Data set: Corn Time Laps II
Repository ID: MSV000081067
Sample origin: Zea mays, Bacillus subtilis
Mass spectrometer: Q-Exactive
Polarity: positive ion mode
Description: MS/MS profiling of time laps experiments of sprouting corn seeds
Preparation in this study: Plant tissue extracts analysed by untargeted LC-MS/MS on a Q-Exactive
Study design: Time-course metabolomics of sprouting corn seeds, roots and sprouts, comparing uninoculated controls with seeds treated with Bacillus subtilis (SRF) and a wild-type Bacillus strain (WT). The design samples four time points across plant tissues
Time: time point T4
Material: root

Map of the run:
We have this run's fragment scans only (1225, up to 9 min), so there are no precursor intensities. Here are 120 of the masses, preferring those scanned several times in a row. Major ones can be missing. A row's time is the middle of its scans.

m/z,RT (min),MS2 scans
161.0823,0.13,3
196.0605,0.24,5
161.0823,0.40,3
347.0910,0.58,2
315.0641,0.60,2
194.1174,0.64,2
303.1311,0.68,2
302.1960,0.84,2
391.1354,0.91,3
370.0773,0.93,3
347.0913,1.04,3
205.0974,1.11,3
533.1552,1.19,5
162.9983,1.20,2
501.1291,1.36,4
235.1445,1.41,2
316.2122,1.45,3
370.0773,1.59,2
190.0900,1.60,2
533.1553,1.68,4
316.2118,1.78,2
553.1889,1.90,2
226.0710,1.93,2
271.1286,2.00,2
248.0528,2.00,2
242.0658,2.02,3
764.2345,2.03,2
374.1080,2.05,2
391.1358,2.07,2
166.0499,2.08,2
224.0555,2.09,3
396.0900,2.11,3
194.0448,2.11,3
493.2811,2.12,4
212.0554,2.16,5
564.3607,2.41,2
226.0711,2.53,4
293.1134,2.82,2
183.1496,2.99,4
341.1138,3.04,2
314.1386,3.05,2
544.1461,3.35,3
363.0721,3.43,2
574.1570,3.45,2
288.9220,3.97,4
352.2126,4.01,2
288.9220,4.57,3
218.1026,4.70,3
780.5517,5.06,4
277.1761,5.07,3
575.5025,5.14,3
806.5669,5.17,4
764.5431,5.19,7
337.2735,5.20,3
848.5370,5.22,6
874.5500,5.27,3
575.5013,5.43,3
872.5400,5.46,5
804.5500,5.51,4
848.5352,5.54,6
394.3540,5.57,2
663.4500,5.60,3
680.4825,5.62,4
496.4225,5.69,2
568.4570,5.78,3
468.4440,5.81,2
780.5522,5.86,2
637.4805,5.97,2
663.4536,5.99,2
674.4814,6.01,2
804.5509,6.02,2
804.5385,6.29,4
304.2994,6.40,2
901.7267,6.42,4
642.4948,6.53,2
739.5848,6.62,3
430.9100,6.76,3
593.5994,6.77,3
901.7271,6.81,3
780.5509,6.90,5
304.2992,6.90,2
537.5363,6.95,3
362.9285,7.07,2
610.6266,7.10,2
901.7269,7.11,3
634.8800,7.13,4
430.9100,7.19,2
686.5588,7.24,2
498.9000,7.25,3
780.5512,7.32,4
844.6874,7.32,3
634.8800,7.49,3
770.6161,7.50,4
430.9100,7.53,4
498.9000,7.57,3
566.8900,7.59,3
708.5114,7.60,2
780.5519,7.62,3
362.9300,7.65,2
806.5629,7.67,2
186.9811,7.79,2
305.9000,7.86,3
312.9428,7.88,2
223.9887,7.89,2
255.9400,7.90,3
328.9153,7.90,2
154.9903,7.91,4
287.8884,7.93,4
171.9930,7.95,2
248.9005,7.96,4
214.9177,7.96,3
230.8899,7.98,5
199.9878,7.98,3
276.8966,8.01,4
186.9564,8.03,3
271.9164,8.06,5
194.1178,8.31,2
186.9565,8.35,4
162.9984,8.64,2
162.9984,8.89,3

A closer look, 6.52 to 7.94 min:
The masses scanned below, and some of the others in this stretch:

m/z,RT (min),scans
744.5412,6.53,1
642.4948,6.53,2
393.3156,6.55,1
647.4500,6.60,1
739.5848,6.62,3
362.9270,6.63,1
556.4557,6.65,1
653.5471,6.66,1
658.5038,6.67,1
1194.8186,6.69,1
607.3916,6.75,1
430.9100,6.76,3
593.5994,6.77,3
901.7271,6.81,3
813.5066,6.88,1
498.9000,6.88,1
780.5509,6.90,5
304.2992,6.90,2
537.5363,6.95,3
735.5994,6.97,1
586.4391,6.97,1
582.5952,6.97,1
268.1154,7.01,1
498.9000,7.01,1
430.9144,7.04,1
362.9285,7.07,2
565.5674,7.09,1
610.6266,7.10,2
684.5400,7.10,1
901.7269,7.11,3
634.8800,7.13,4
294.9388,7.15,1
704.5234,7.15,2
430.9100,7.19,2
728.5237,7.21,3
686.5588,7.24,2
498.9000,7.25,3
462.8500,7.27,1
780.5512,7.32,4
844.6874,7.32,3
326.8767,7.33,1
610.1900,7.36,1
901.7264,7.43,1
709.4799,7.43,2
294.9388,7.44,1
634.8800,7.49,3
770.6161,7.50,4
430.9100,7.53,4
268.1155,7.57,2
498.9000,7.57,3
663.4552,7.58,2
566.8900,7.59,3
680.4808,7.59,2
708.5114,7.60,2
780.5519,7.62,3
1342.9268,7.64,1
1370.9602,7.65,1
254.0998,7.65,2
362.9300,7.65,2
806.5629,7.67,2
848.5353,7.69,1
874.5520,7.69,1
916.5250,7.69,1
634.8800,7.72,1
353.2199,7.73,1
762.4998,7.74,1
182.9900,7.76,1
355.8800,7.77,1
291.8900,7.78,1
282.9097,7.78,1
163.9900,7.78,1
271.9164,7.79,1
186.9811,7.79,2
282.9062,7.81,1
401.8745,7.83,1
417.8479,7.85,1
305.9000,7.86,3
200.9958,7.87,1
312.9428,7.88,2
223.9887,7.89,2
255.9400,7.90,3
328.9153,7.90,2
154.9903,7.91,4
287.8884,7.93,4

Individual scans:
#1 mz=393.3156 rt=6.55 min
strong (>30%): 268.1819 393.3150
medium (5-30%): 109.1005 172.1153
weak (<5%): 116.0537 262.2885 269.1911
Candidate ion formulas, none certain: C28H41O+, score 0.72. Under C28H41O+: assigned product ions: 269.1911 C19H25O+, 109.1005 C8H13+.

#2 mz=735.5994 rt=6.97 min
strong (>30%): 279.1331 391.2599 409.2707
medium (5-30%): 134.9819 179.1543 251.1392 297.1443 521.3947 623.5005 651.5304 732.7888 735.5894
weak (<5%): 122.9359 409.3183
Candidate ion formulas, none certain: C40H84N2O7P+, score 0.37.

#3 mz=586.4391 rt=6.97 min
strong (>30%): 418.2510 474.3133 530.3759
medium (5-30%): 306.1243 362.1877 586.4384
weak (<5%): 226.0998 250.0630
Ion C36H61NO3P+, likely [M+H]+ of C36H60NO3P; structure open.
Structure candidates for C36H60NO3P [M+H]+, most likely first: CCCCN(CCCC)P(=O)(Oc1ccc(C(C)(C)C)cc1C(C)(C)C)Oc1ccc(C(C)(C)C)cc1C(C)(C)C (in silico), p=0.11; CC(C)(C)c1cc(C(C)(C)C)c(OP(N)(=O)Oc2c(C(C)(C)C)cc(C(C)(C)C)cc2C(C)(C)C)c(C(C)(C)C)c1 (in silico), p=0.03; something else, p=0.86
Peak formulas, by exact mass: 306.1243 C16H21NO3P+; 362.1877 C20H29NO3P+; 418.2510 C24H37NO3P+; 474.3133 C28H45NO3P+; 530.3759 C32H53NO3P+; 586.4384 C36H61NO3P+ (precursor)

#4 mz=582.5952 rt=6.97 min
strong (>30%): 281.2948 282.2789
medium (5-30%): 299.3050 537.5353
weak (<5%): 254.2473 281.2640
[M+NH4]+ of C36H72N2O2; a weak lead is N-[2-(hexadecanoylamino)ethyl]octadecanamide, CCCCCCCCCCCCCCCCCC(=O)NCCNC(=O)CCCCCCCCCCCCCCC or something close to it.
Peak formulas, by exact mass: 281.2948 C18H37N2+; 282.2789 C18H36NO+; 299.3050 C18H39N2O+; 537.5353 C34H69N2O2+

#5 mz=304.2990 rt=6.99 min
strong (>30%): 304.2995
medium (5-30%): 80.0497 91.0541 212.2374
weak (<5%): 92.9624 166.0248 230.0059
[M]+ of C21H38N; a weak lead is Benzododecinium, CCCCCCCCCCCC[N+](C)(C)Cc1ccccc1 or something close to it.
Peak formulas, by exact mass: 80.0497 C5H6N+; 91.0541 C7H7+; 212.2374 C14H30N+; 304.2995 C21H38N+ (precursor)

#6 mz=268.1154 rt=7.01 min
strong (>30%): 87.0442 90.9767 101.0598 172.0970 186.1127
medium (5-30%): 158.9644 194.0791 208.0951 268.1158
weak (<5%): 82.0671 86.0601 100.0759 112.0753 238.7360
Ion C11H19NNaO5+, likely [M+Na]+ of C11H19NO5; structure open. This ion alone may not settle the call.
Peak formulas, by exact mass: 87.0442 C4H7O2+; 101.0598 C5H9O2+; 172.0970 C8H14NO3+; 186.1127 C9H16NO3+; 194.0791 C8H13NNaO3+; 208.0951 C9H15NNaO3+; 268.1158 C11H19NNaO5+ (precursor)

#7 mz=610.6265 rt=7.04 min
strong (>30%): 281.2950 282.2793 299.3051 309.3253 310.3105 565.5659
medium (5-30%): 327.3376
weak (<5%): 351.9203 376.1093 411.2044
Best ion formula, uncertain: C38H80N3O2+. This ion alone may not settle the call.
Peak formulas, by exact mass: 281.2950 C18H37N2+; 282.2793 C18H36NO+; 299.3051 C18H39N2O+; 309.3253 C20H41N2+; 310.3105 C20H40NO+; 327.3376 C20H43N2O+; 565.5659 C36H73N2O2+

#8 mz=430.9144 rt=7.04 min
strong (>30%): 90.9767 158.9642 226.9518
Reads as salt cluster ion.

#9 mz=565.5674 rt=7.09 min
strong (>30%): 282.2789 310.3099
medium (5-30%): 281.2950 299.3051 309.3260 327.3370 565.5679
Likely N-[2-(hexadecanoylamino)ethyl]octadecanamide, CCCCCCCCCCCCCCCCCC(=O)NCCNC(=O)CCCCCCCCCCCCCCC or a close isomer (C36H72N2O2, [M+H]+). Class: Fatty Acyls.
Peak formulas, by exact mass: 281.2950 C18H37N2+; 282.2789 C18H36NO+; 299.3051 C18H39N2O+; 309.3260 C20H41N2+; 310.3099 C20H40NO+; 327.3370 C20H43N2O+; 565.5679 C36H73N2O2+ (precursor)

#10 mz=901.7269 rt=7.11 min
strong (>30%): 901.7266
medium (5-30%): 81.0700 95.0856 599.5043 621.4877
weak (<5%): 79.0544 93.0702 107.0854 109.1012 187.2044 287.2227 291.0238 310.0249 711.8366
Best ion formula, uncertain: C57H98NaO6+.
Peak formulas, by exact mass: 79.0544 C6H7+; 81.0700 C6H9+; 93.0702 C7H9+; 95.0856 C7H11+; 107.0854 C8H11+; 109.1012 C8H13+; 287.2227 C16H31O4+; 901.7266 C57H98NaO6+ (precursor)

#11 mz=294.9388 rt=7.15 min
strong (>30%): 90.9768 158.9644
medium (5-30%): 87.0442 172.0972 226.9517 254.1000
Reads as salt cluster ion.

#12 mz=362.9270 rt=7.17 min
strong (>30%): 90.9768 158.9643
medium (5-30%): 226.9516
Reads as salt cluster ion.

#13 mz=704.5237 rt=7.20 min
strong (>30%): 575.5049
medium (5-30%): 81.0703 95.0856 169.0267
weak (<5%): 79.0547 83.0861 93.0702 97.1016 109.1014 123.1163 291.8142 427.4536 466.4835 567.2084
[M+NH4]+ of C38H71O8P; a weak lead is CCCCCC=CCC=CCCCCCCCC(=O)OC(COC(=O)CCCCCCCCCCCCCCC)COP(=O)(O)OC or something close to it. Class: Glycerophospholipids.
Peak formulas, by exact mass: 81.0703 C6H9+; 95.0856 C7H11+; 109.1014 C8H13+; 169.0267 C4H10O5P+; 575.5049 C37H67O4+

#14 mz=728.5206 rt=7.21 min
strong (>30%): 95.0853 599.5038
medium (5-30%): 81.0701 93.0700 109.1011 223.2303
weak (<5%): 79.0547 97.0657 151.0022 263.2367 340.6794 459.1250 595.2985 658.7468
Likely CCCCCC=CCC=CCCCCCCCC(=O)OCC(COP(=O)(O)OC)OC(=O)CCCCCCCC=CCC=CCCCCC or a close isomer (C40H71O8P, [M+NH4]+).
Peak formulas, by exact mass: 79.0547 C6H7+; 81.0701 C6H9+; 93.0700 C7H9+; 95.0853 C7H11+; 109.1011 C8H13+; 263.2367 C18H31O+; 599.5038 C39H67O4+

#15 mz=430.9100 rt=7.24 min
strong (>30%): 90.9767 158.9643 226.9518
Reads as salt cluster ion.

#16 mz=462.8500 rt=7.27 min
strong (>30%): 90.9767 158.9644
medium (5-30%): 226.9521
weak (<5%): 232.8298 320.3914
Probably not a sample metabolite as such: salt cluster ion, C4H8O10Cl2Na6K+.

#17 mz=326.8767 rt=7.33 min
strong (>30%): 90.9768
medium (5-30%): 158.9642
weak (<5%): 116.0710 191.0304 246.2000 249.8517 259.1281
Probably not a sample metabolite as such: salt cluster ion, C2H4O4Cl2F3Na3K+.

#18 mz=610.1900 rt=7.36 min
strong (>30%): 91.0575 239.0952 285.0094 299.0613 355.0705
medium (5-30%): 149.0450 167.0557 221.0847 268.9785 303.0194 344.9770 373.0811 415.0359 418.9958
Reads as siloxane background ion.

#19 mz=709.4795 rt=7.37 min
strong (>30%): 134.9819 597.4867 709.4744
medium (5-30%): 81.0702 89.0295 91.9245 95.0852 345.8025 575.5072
Ion C38H71NaO8P+, likely [M+Na]+ of C38H71O8P; structure open.

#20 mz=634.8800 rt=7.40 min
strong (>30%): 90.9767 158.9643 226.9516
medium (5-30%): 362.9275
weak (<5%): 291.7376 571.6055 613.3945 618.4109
Reads as salt cluster ion.

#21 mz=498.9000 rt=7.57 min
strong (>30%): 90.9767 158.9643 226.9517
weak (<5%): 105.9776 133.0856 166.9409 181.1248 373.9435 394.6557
Reads as salt cluster ion.

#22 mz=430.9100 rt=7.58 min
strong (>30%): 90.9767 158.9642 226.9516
Reads as salt cluster ion.

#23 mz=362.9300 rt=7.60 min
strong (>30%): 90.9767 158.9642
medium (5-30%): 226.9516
Reads as salt cluster ion.

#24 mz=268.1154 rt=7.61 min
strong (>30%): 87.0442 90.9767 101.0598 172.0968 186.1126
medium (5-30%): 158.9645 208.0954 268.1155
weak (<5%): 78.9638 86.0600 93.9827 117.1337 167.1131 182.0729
Best ion formula, uncertain: C11H19NNaO5+. This ion alone may not settle the call.
Peak formulas, by exact mass: 87.0442 C4H7O2+; 101.0598 C5H9O2+; 172.0968 C8H14NO3+; 186.1126 C9H16NO3+; 208.0954 C9H15NNaO3+; 268.1155 C11H19NNaO5+ (precursor)

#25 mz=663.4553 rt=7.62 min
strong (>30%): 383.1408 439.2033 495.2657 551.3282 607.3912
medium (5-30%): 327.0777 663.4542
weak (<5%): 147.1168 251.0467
[M+H]+ of Tris(2,4-di-tert-butylphenyl)phosphate (C42H63O4P); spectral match. CC(C)(C)c1ccc(OP(=O)(Oc2ccc(C(C)(C)C)cc2C(C)(C)C)Oc2ccc(C(C)(C)C)cc2C(C)(C)C)c(C(C)(C)C)c1.
Peak formulas, by exact mass: 383.1408 C22H24O4P+; 439.2033 C26H32O4P+; 495.2657 C30H40O4P+; 551.3282 C34H48O4P+; 607.3912 C38H56O4P+; 663.4542 C42H64O4P+ (precursor)

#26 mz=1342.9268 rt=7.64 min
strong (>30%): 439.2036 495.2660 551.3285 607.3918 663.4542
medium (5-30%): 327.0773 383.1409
Elutes with scan 25, and the two masses fit one molecule, C42H63O4P, as [M+H]+ there and [2M+NH4]+ here. The ion is then C84H130NO8P2+.

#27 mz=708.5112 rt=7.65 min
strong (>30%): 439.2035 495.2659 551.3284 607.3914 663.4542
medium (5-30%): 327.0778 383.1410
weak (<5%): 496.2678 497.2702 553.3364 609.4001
Precursor loses C2H7N to 663.4542. Candidate ion formulas, none certain: C44H71NO4P+, score 0.10.

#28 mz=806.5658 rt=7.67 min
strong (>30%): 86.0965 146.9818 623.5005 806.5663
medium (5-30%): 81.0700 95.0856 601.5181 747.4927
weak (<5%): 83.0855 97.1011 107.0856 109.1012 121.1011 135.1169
Ion C44H82NNaO8P+, likely [M+Na]+ of C44H82NO8P; structure open.
Peak formulas, by exact mass: 81.0700 C6H9+; 86.0965 C5H12N+; 95.0856 C7H11+; 146.9818 C2H5NaO4P+; 747.4927 C41H73NaO8P+; 806.5663 C44H82NNaO8P+ (precursor)

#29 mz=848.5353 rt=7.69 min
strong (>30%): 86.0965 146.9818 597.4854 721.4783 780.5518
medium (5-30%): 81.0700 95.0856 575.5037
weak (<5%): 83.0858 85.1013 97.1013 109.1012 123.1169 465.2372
By mass alone: 95.0856 C7H11+, 86.0965 C5H12N+, 81.0700 C6H9+. Commonly read as 86.0965 (leucine or isoleucine immonium), though other structures fit.

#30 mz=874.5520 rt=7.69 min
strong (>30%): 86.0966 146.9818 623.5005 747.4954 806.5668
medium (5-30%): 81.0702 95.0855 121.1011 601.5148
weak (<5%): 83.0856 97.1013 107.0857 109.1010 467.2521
By mass alone: 121.1011 C9H13+, 95.0855 C7H11+, 86.0966 C5H12N+, 81.0702 C6H9+.

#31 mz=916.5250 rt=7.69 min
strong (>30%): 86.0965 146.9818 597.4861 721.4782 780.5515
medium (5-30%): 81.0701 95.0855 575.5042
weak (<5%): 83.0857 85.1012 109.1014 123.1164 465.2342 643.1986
By mass alone: 95.0855 C7H11+, 86.0965 C5H12N+, 81.0701 C6H9+. Commonly read as 86.0965 (leucine or isoleucine immonium), though other structures fit.

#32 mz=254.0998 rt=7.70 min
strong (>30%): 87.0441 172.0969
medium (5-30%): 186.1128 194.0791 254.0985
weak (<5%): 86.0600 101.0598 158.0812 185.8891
Tentatively 2-[acetyl(2-acetyloxyethyl)amino]ethyl acetate, CC(=O)OCCN(CCOC(C)=O)C(C)=O (C10H17NO5, [M+Na]+).
Structure candidates for C10H17NO5 [M+Na]+, most likely first: 2-[acetyl(2-acetyloxyethyl)amino]ethyl acetate, CC(=O)OCCN(CCOC(C)=O)C(C)=O, p=0.65; something else, p=0.35
Peak formulas, by exact mass: 87.0441 C4H7O2+; 101.0598 C5H9O2+; 172.0969 C8H14NO3+; 186.1128 C9H16NO3+; 194.0791 C8H13NNaO3+; 254.0985 C10H17NNaO5+ (precursor)

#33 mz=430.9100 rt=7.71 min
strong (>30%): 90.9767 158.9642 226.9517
Reads as salt cluster ion.

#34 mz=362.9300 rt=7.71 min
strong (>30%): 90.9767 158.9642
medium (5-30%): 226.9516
Reads as salt cluster ion.

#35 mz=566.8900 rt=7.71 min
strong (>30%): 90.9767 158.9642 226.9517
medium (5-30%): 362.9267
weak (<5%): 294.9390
Reads as salt cluster ion.

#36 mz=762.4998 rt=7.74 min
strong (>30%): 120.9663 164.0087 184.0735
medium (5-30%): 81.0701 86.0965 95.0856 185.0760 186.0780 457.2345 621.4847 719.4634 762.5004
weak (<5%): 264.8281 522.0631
Best ion formula, uncertain: C41H74NNaO8P+. A better scan would help confirm this.
Peak formulas, by exact mass: 81.0701 C6H9+; 86.0965 C5H12N+; 95.0856 C7H11+; 164.0087 C2H8NNaO4P+; 621.4847 C39H66NaO4+; 719.4634 C39H69NaO8P+; 762.5004 C41H74NNaO8P+ (precursor)

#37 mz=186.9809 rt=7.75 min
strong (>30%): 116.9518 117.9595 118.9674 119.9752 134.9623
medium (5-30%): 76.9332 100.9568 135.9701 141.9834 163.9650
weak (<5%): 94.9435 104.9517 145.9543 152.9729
Reads as inorganic or metal-containing ion.

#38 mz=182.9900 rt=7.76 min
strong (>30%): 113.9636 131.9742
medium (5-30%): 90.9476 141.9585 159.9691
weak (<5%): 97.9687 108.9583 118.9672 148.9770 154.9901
Reads as inorganic or metal-containing ion.

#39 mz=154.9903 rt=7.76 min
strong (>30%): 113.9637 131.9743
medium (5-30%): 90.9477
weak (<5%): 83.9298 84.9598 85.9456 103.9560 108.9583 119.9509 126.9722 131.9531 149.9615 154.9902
Reads as inorganic or metal-containing ion.

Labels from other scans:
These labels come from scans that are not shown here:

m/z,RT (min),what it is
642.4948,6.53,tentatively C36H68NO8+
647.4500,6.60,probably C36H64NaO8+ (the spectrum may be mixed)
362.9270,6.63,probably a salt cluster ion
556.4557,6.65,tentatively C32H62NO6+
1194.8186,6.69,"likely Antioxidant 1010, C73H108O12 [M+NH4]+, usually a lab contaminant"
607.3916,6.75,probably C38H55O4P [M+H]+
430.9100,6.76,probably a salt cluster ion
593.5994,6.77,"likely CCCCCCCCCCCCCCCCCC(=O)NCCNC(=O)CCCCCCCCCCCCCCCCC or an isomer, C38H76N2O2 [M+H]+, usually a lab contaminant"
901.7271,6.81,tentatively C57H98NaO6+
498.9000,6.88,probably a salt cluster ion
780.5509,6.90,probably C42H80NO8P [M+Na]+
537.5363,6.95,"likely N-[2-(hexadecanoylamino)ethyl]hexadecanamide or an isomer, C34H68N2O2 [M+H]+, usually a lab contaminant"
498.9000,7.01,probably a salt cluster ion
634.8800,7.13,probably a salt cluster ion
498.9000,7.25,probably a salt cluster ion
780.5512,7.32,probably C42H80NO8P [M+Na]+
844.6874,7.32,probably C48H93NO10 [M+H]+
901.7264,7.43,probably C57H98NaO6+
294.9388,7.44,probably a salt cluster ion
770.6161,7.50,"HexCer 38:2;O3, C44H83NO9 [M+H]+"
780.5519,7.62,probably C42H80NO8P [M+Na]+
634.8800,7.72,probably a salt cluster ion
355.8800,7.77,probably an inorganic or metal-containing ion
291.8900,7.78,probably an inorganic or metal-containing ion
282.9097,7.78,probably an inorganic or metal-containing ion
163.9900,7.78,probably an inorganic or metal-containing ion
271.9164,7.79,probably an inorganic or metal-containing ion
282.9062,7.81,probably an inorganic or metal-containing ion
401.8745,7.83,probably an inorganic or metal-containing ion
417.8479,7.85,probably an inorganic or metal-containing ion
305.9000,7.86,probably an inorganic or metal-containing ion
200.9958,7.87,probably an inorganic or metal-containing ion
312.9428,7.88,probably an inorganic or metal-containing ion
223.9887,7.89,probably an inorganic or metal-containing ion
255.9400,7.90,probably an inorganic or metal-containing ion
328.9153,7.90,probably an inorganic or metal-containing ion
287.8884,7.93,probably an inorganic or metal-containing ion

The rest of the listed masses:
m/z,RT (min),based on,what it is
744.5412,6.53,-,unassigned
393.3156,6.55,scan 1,unassigned
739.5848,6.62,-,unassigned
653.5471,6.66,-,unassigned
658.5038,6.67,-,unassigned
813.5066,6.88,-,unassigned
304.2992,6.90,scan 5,"tentatively Benzododecinium or an isomer, C21H38N [M]+, usually a lab contaminant"
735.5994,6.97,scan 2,unassigned
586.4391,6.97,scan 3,probably C36H60NO3P [M+H]+
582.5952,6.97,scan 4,"tentatively N-[2-(hexadecanoylamino)ethyl]octadecanamide or an isomer, C36H72N2O2 [M+NH4]+, usually a lab contaminant"
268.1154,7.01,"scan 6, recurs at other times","probably C11H19NO5 [M+Na]+ (perhaps background, or a peak's tail)"
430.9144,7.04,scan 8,probably a salt cluster ion
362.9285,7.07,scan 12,probably a salt cluster ion
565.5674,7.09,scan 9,"likely N-[2-(hexadecanoylamino)ethyl]octadecanamide or an isomer, C36H72N2O2 [M+H]+, usually a lab contaminant"
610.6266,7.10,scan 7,tentatively C38H80N3O2+
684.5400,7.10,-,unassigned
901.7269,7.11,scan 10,tentatively C57H98NaO6+
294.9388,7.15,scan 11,probably a salt cluster ion
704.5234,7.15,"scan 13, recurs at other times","tentatively CCCCCC=CCC=CCCCCCCCC(=O)OC(COC(=O)CCCCCCCCCCCCCCC)COP(=O)(O)OC or an isomer, C38H71O8P [M+NH4]+ (perhaps background, or a peak's tail)"
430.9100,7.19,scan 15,probably a salt cluster ion
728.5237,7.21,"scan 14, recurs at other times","likely CCCCCC=CCC=CCCCCCCCC(=O)OCC(COP(=O)(O)OC)OC(=O)CCCCCCCC=CCC=CCCCCC or an isomer, C40H71O8P [M+NH4]+ (perhaps background, or a peak's tail)"
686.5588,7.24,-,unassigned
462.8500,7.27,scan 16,probably a salt cluster ion
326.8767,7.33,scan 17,probably a salt cluster ion
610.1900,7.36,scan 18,probably a siloxane background ion
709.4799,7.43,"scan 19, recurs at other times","probably C38H71O8P [M+Na]+ (perhaps background, or a peak's tail)"
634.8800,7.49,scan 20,probably a salt cluster ion
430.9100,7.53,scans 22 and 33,probably a salt cluster ion
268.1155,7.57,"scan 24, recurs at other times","tentatively C11H19NNaO5+ (perhaps background, or a peak's tail)"
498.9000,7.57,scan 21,probably a salt cluster ion
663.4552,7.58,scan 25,"putatively Tris(2,4-di-tert-butylphenyl)phosphate, C42H63O4P [M+H]+, usually a lab contaminant"
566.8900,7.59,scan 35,probably a salt cluster ion
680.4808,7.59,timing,"probably [M+NH4]+ of the molecule that gives 663.4552 (putatively Tris(2,4-di-tert-butylphenyl)phosphate), usually a lab contaminant"
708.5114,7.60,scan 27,unassigned
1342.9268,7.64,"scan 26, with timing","probably [2M+NH4]+ of the molecule that gives 663.4552 (putatively Tris(2,4-di-tert-butylphenyl)phosphate), usually a lab contaminant"
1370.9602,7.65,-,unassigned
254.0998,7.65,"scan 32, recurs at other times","tentatively 2-[acetyl(2-acetyloxyethyl)amino]ethyl acetate, C10H17NO5 [M+Na]+, usually a lab contaminant (perhaps background, or a peak's tail)"
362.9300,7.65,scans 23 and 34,probably a salt cluster ion
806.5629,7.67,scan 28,probably C44H82NO8P [M+Na]+
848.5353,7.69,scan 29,unassigned
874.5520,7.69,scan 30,unassigned
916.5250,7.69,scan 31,unassigned
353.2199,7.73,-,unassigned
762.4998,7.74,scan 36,tentatively C41H74NNaO8P+
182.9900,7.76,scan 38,probably an inorganic or metal-containing ion
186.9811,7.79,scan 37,probably an inorganic or metal-containing ion
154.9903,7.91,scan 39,probably an inorganic or metal-containing ion

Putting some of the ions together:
- At 7.58 min, 3 masses probably come from one molecule, putatively Tris(2,4-di-tert-butylphenyl)phosphate (C42H63O4P), usually a lab contaminant: 663.4552 [M+H]+, 680.4808 [M+NH4]+ and 1342.9268 [2M+NH4]+.